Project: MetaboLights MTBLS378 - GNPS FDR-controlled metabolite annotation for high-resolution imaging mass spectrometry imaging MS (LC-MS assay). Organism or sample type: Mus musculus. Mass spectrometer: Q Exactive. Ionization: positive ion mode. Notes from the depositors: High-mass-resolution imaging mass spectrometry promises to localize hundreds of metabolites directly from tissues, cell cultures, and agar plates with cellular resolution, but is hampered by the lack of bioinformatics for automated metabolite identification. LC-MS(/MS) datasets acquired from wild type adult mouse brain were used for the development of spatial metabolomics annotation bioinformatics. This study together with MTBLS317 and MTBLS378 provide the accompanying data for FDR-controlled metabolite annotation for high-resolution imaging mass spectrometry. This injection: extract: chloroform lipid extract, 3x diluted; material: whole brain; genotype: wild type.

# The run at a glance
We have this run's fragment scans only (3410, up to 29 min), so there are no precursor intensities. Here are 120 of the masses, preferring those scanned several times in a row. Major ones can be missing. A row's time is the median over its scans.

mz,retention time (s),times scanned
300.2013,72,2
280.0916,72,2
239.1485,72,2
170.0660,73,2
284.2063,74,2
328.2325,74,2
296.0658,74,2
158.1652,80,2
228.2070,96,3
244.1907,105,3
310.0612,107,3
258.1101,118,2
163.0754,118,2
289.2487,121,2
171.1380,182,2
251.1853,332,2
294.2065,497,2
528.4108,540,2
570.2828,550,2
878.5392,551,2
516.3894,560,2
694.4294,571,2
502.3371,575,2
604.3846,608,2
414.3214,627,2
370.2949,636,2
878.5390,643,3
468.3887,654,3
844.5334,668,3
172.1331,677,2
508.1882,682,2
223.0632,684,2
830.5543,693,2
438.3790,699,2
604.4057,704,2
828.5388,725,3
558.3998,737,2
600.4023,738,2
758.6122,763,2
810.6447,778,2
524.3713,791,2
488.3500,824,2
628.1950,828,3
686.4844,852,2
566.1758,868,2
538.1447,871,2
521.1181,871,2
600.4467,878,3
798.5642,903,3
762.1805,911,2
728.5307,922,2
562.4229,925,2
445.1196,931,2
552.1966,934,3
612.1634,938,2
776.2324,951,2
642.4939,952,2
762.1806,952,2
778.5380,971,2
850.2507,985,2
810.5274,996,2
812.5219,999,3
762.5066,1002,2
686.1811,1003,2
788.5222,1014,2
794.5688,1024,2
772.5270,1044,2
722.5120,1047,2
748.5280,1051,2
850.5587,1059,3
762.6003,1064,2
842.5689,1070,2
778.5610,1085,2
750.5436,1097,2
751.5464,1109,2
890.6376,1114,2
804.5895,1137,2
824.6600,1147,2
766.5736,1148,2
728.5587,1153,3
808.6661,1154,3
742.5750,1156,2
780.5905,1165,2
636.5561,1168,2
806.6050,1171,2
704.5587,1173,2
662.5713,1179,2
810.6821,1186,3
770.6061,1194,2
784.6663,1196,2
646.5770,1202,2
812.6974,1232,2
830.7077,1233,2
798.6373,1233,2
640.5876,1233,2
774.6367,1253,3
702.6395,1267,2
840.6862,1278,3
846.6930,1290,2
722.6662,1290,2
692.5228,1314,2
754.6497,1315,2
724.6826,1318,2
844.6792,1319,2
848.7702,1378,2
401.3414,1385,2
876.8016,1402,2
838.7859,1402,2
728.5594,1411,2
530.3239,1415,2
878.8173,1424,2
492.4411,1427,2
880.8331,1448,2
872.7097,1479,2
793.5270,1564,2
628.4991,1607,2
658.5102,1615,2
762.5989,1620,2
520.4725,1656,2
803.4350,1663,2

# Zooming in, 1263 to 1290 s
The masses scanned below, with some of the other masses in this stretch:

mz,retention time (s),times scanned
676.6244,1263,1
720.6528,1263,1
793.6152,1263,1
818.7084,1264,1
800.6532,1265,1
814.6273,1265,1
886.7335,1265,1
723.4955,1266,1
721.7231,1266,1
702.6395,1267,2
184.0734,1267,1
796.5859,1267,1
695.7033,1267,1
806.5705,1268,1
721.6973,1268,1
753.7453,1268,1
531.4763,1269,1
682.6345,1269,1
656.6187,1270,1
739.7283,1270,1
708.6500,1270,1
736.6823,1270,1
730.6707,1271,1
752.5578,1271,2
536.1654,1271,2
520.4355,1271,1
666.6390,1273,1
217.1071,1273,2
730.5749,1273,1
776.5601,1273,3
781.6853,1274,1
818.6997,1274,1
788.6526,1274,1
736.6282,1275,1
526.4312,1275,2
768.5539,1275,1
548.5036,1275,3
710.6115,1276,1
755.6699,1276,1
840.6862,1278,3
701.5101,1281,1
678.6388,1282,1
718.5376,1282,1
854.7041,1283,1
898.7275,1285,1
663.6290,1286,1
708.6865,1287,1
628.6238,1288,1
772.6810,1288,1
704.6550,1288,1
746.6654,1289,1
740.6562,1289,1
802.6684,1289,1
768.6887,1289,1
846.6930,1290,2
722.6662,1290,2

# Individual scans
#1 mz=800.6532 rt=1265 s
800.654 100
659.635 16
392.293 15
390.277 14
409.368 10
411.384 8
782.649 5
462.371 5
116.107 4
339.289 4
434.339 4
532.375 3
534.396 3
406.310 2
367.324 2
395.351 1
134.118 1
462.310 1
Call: Best ion formula, uncertain: C46H91NO7P+.
Peak formulas, by exact mass:
  116.107 = C6H14NO+
  134.118 = C6H16NO2+
  339.289 = C21H39O3+
  395.351 = C25H47O3+
  409.368 = C26H49O3+
  411.384 = C26H51O3+
  462.371 = C25H53NO4P+
  532.375 = C28H55NO6P+
  534.396 = C28H57NO6P+
  659.635 = C44H83O3+ (C2H8NO4P lost)
  782.649 = C46H89NO6P+ (H2O lost)
  800.654 = C46H91NO7P+ precursor

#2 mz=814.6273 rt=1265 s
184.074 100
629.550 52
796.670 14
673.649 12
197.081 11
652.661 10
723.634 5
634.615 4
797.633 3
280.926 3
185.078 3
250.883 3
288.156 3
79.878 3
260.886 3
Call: Tentatively the lipid PC 38:2 (C46H89NO8P, [M]+).
Peak formulas, by exact mass:
  184.074 = C5H15NO4P+
  197.081 = C10H13O4+
  629.550 = C41H73O4+
  634.615 = C41H80NO3+ (C5H9O5P lost)
  652.661 = C42H86NO3+ (C4H3O5P lost)
  673.649 = C45H85O3+ (CH4NO5P lost)

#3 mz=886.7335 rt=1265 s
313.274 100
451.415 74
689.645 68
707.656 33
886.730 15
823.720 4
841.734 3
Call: Lipid: MGDG 16:0_26:1 (C51H96O10, [M+NH4]+).
Peak formulas, by exact mass:
  313.274 = C19H37O3+
  451.415 = C29H55O3+
  689.645 = C45H85O4+ (C6H15NO6 lost)
  707.656 = C45H87O5+ (C6H13NO5 lost)
  886.730 = C51H100NO10+ precursor

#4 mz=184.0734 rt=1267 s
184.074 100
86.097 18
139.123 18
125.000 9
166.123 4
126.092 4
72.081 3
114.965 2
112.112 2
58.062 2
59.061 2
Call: Composition C5H15NO4P+; not identified further.

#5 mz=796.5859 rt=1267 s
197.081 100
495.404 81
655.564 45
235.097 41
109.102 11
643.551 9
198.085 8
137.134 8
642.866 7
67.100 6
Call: [M+H]+ of PE 40:4, C45H82NO8P (rule-based lipid annotation).
Peak formulas, by exact mass:
  109.102 = C8H13+
  137.134 = C10H17+
  197.081 = C10H13O4+
  235.097 = C13H15O4+
  495.404 = C30H55O5+
  655.564 = C43H75O4+ (C2H8NO4P lost)

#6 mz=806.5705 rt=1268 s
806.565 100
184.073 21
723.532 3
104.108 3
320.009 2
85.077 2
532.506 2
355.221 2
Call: PC 38:6, C46H80NO8P, [M+H]+; phosphatidylcholine by its class-specific fragments.
Peak formulas, by exact mass:
  104.108 = C5H14NO+
  184.073 = C5H15NO4P+
  723.532 = C42H76O7P+ (C4H5NO lost)
  806.565 = C46H81NO8P+ precursor

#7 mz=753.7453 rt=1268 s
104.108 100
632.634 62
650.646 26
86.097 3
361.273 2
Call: Ranked ion formulas (unconfirmed): C47H97N2O4+ 0.16. Low-mass fragments fit 104.108 C5H14NO+.

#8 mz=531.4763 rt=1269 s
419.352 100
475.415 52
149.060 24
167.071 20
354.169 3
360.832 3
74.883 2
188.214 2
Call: Likely Irganox 1076, CCCCCCCCCCCCCCCCCCOC(=O)CCc1cc(C(C)(C)C)c(O)c(C(C)(C)C)c1 or a close isomer (C35H62O3, [M+H]+). Likely class: Fatty Acyls.
Candidates for C35H62O3 [M+H]+, with the chance of each:
  Irganox 1076, CCCCCCCCCCCCCCCCCCOC(=O)CCc1cc(C(C)(C)C)c(O)c(C(C)(C)C)c1 (0.47)
  other (0.53)
Peak formulas, by exact mass:
  149.060 = C9H9O2+
  167.071 = C9H11O3+
  419.352 = C27H47O3+ (C8H16 lost)
  475.415 = C31H55O3+ (C4H8 lost)

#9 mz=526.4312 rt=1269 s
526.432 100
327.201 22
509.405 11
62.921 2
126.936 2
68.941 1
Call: Ion C27H60NO8+, likely [M+NH4]+ of C27H56O8; structure open. Likely class: Organooxygen compounds. This scan alone may not settle the call.
Peak formulas, by exact mass:
  327.201 = C14H31O8+ (C13H29N lost)
  509.405 = C27H57O8+ (NH3 lost)
  526.432 = C27H60NO8+ precursor

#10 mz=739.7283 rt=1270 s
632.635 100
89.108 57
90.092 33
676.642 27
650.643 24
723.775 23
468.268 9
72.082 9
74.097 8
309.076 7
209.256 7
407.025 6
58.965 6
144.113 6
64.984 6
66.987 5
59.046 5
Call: Ranked ion formulas (unconfirmed): C46H95N2O4+ 0.09. Low-mass fragments fit 90.092 C4H12NO+, 89.108 C4H13N2+, 74.097 C4H12N+, 72.082 C4H10N+.

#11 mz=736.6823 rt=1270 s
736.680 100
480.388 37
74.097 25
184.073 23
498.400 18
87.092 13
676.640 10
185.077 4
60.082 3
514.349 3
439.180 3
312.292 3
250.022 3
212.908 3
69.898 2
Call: Low-mass fragments fit 87.092 C4H11N2+, 74.097 C4H12N+, 60.082 C3H10N+.

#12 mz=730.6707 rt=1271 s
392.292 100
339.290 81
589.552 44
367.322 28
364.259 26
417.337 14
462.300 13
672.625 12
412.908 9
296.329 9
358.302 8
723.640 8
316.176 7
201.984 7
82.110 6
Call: Ranked ion formulas (unconfirmed): C47H88NO4+ 0.66. Assuming C47H88NO4+: fragments: 672.625 C44H82NO3+, 589.552 C39H73O3+, 417.337 C27H45O3+, 367.322 C23H43O3+, 339.290 C21H39O3+, 296.329 C20H42N+.

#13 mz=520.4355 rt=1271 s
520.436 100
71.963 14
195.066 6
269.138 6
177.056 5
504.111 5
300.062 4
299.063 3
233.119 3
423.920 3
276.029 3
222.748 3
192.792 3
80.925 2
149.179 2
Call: Composition C32H58NO4+; not identified further. This scan alone may not settle the call.

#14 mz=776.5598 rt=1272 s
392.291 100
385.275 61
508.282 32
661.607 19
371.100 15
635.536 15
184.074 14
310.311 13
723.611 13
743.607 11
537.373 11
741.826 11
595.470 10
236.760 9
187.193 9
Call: Composition C45H79NO7P+; not identified further. Likely class: Glycerophospholipids.
Peak formulas, by exact mass:
  184.074 = C5H15NO4P+
  310.311 = C20H40NO+
  392.291 = C20H43NO4P+
  508.282 = C27H43NO6P+
  537.373 = C31H54O5P+

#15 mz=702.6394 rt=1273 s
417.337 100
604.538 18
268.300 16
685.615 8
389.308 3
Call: Ion C45H84NO4+, likely [M+NH4]+ of C45H80O4; structure open. Likely class: Glycerolipids.
Peak formulas, by exact mass:
  268.300 = C18H38N+
  417.337 = C27H45O3+
  685.615 = C45H81O4+ (NH3 lost)

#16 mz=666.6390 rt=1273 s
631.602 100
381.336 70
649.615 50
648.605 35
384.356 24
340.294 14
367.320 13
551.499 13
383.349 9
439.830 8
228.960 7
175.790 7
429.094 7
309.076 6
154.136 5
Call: Best ion formula, uncertain: C42H84NO4+.
Peak formulas, by exact mass:
  367.320 = C23H43O3+
  381.336 = C24H45O3+
  631.602 = C42H79O3+ (H2O + NH3 lost)
  649.615 = C42H81O4+ (NH3 lost)

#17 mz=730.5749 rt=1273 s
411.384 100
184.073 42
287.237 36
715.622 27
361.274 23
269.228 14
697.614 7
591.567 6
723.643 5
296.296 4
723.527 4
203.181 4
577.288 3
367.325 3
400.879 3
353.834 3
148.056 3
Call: Best ion formula, uncertain: C41H81NO7P+.
Peak formulas, by exact mass:
  184.073 = C5H15NO4P+
  203.181 = C15H23+
  269.228 = C20H29+
  287.237 = C20H31O+
  296.296 = C19H38NO+
  361.274 = C23H37O3+
  411.384 = C26H51O3+

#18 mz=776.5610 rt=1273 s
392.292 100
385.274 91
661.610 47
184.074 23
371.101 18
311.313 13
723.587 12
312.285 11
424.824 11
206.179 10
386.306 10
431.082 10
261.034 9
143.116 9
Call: Composition C45H79NO7P+; not identified further.
Peak formulas, by exact mass:
  184.074 = C5H15NO4P+
  386.306 = C25H40NO2+

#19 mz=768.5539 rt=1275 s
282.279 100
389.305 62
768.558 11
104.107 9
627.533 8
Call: Ion C43H79NO8P+, likely [M+H]+ of C43H78NO8P; structure open. Likely class: Glycerophospholipids.
Candidates for C43H78NO8P [M+H]+, with the chance of each:
  CCCCCC=CCC=CCC=CCC=CCCCCCC(=O)OCC(O)COP(=O)(O)OCCNC(=O)CCCCCCCCCCCCCCC (0.44)
  other (0.56)
Peak formulas, by exact mass:
  104.107 = C5H14NO+
  282.279 = C18H36NO+
  389.305 = C25H41O3+
  627.533 = C41H71O4+ (C2H8NO4P lost)
  768.558 = C43H79NO8P+ precursor

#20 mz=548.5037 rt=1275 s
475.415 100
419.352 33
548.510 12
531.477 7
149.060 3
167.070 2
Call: Composition C35H66NO3+; not identified further. Likely class: Fatty Acyls.
Peak formulas, by exact mass:
  419.352 = C27H47O3+ (C8H19N lost)
  475.415 = C31H55O3+ (C4H11N lost)
  531.477 = C35H63O3+ (NH3 lost)
  548.510 = C35H66NO3+ precursor

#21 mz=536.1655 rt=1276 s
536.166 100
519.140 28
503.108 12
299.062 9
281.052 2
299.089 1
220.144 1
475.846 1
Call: Likely siloxane background ion. This scan alone may not settle the call.

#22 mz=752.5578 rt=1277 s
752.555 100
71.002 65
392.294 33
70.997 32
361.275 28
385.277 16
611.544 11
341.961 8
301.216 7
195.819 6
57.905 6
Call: Likely the lipid PE O-38:5 (C43H78NO7P, [M+H]+).
Peak formulas, by exact mass:
  301.216 = C20H29O2+
  361.275 = C23H37O3+
  611.544 = C41H71O3+ (C2H8NO4P lost)
  752.555 = C43H79NO7P+ precursor

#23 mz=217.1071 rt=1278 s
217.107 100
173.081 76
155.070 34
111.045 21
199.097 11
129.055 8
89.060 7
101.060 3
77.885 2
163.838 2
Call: [M+H]+ of C10H16O5; best candidate, uncertain: Lactone G (AA-DEG), O=C1CCCCC(=O)OCCOCCO1. This scan alone may not settle the call.
Candidates for C10H16O5 [M+H]+, with the chance of each:
  Lactone G (AA-DEG), O=C1CCCCC(=O)OCCOCCO1 (0.58)
  other (0.42)
Peak formulas, by exact mass:
  89.060 = C4H9O2+ (C6H8O3 lost)
  101.060 = C5H9O2+ (C5H8O3 lost)
  111.045 = C6H7O2+ (C4H10O3 lost)
  129.055 = C6H9O3+ (C4H8O2 lost)
  155.070 = C8H11O3+ (C2H6O2 lost)
  173.081 = C8H13O4+ (C2H4O lost)
  199.097 = C10H15O4+ (H2O lost)
  217.107 = C10H17O5+ precursor

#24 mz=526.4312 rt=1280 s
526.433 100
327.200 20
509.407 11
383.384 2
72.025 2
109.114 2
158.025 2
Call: Ion C27H60NO8+, likely [M+NH4]+ of C27H56O8; structure open. Likely class: Organooxygen compounds. This scan alone may not settle the call.
Peak formulas, by exact mass:
  327.200 = C14H31O8+ (C13H29N lost)
  509.407 = C27H57O8+ (NH3 lost)
  526.433 = C27H60NO8+ precursor

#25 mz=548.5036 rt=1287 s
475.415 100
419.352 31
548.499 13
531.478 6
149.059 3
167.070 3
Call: Composition C35H66NO3+; not identified further. Likely class: Fatty Acyls.
Peak formulas, by exact mass:
  419.352 = C27H47O3+ (C8H19N lost)
  475.415 = C31H55O3+ (C4H11N lost)
  531.478 = C35H63O3+ (NH3 lost)
  548.499 = C35H66NO3+ precursor

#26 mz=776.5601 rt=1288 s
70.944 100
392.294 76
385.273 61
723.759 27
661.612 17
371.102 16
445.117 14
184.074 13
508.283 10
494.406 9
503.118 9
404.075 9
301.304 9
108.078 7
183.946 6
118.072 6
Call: Best ion formula, uncertain: C45H79NO7P+.

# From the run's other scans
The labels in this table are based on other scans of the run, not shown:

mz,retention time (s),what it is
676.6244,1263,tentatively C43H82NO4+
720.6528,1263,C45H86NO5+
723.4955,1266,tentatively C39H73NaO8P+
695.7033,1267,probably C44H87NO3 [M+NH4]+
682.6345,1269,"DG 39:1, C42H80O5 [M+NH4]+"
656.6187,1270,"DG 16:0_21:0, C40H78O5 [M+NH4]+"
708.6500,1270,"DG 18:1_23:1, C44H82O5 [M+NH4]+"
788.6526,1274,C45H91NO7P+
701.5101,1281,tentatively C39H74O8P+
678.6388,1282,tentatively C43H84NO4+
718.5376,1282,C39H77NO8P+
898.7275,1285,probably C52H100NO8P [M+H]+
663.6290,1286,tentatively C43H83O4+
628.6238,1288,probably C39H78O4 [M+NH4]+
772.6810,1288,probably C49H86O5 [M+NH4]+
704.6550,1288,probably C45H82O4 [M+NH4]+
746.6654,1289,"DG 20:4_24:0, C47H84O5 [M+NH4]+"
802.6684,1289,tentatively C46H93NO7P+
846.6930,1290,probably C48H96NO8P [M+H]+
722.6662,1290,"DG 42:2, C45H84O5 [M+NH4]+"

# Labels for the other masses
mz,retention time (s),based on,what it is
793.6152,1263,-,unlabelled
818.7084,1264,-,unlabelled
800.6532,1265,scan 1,tentatively C46H91NO7P+
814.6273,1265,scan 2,"tentatively PC 38:2, C46H89NO8P [M]+"
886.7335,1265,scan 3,"MGDG 16:0_26:1, C51H96O10 [M+NH4]+"
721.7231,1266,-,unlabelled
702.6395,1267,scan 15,probably C45H80O4 [M+NH4]+
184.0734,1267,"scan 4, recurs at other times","probably C5H15NO4P+ (perhaps background, or a peak's tail)"
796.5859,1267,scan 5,"PE 40:4, C45H82NO8P [M+H]+"
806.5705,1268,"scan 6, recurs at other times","PC 38:6, C46H80NO8P [M+H]+ (perhaps background, or a peak's tail)"
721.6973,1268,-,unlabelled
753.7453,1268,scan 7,unlabelled
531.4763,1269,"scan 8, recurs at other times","likely Irganox 1076 or an isomer, C35H62O3 [M+H]+, usually a lab contaminant (perhaps background, or a peak's tail)"
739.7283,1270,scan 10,unlabelled
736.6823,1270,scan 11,unlabelled
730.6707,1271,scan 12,unlabelled
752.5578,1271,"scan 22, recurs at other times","likely PE O-38:5, C43H78NO7P [M+H]+ (perhaps background, or a peak's tail)"
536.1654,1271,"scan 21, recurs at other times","probably a siloxane background ion (perhaps background, or a peak's tail)"
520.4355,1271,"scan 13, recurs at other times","probably C32H58NO4+ (perhaps background, or a peak's tail)"
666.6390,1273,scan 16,tentatively C42H84NO4+
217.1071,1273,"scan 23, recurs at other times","tentatively Lactone G (AA-DEG), C10H16O5 [M+H]+, usually a lab contaminant (perhaps background, or a peak's tail)"
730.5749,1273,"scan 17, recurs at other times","tentatively C41H81NO7P+ (perhaps background, or a peak's tail)"
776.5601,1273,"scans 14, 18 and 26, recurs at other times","C45H79NO7P+ (perhaps background, or a peak's tail)"
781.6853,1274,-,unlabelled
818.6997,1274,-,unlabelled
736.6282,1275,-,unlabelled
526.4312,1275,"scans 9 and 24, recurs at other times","probably C27H56O8 [M+NH4]+ (perhaps background, or a peak's tail)"
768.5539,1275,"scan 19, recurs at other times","probably C43H78NO8P [M+H]+ (perhaps background, or a peak's tail)"
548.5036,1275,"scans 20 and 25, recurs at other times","C35H66NO3+ (perhaps background, or a peak's tail)"
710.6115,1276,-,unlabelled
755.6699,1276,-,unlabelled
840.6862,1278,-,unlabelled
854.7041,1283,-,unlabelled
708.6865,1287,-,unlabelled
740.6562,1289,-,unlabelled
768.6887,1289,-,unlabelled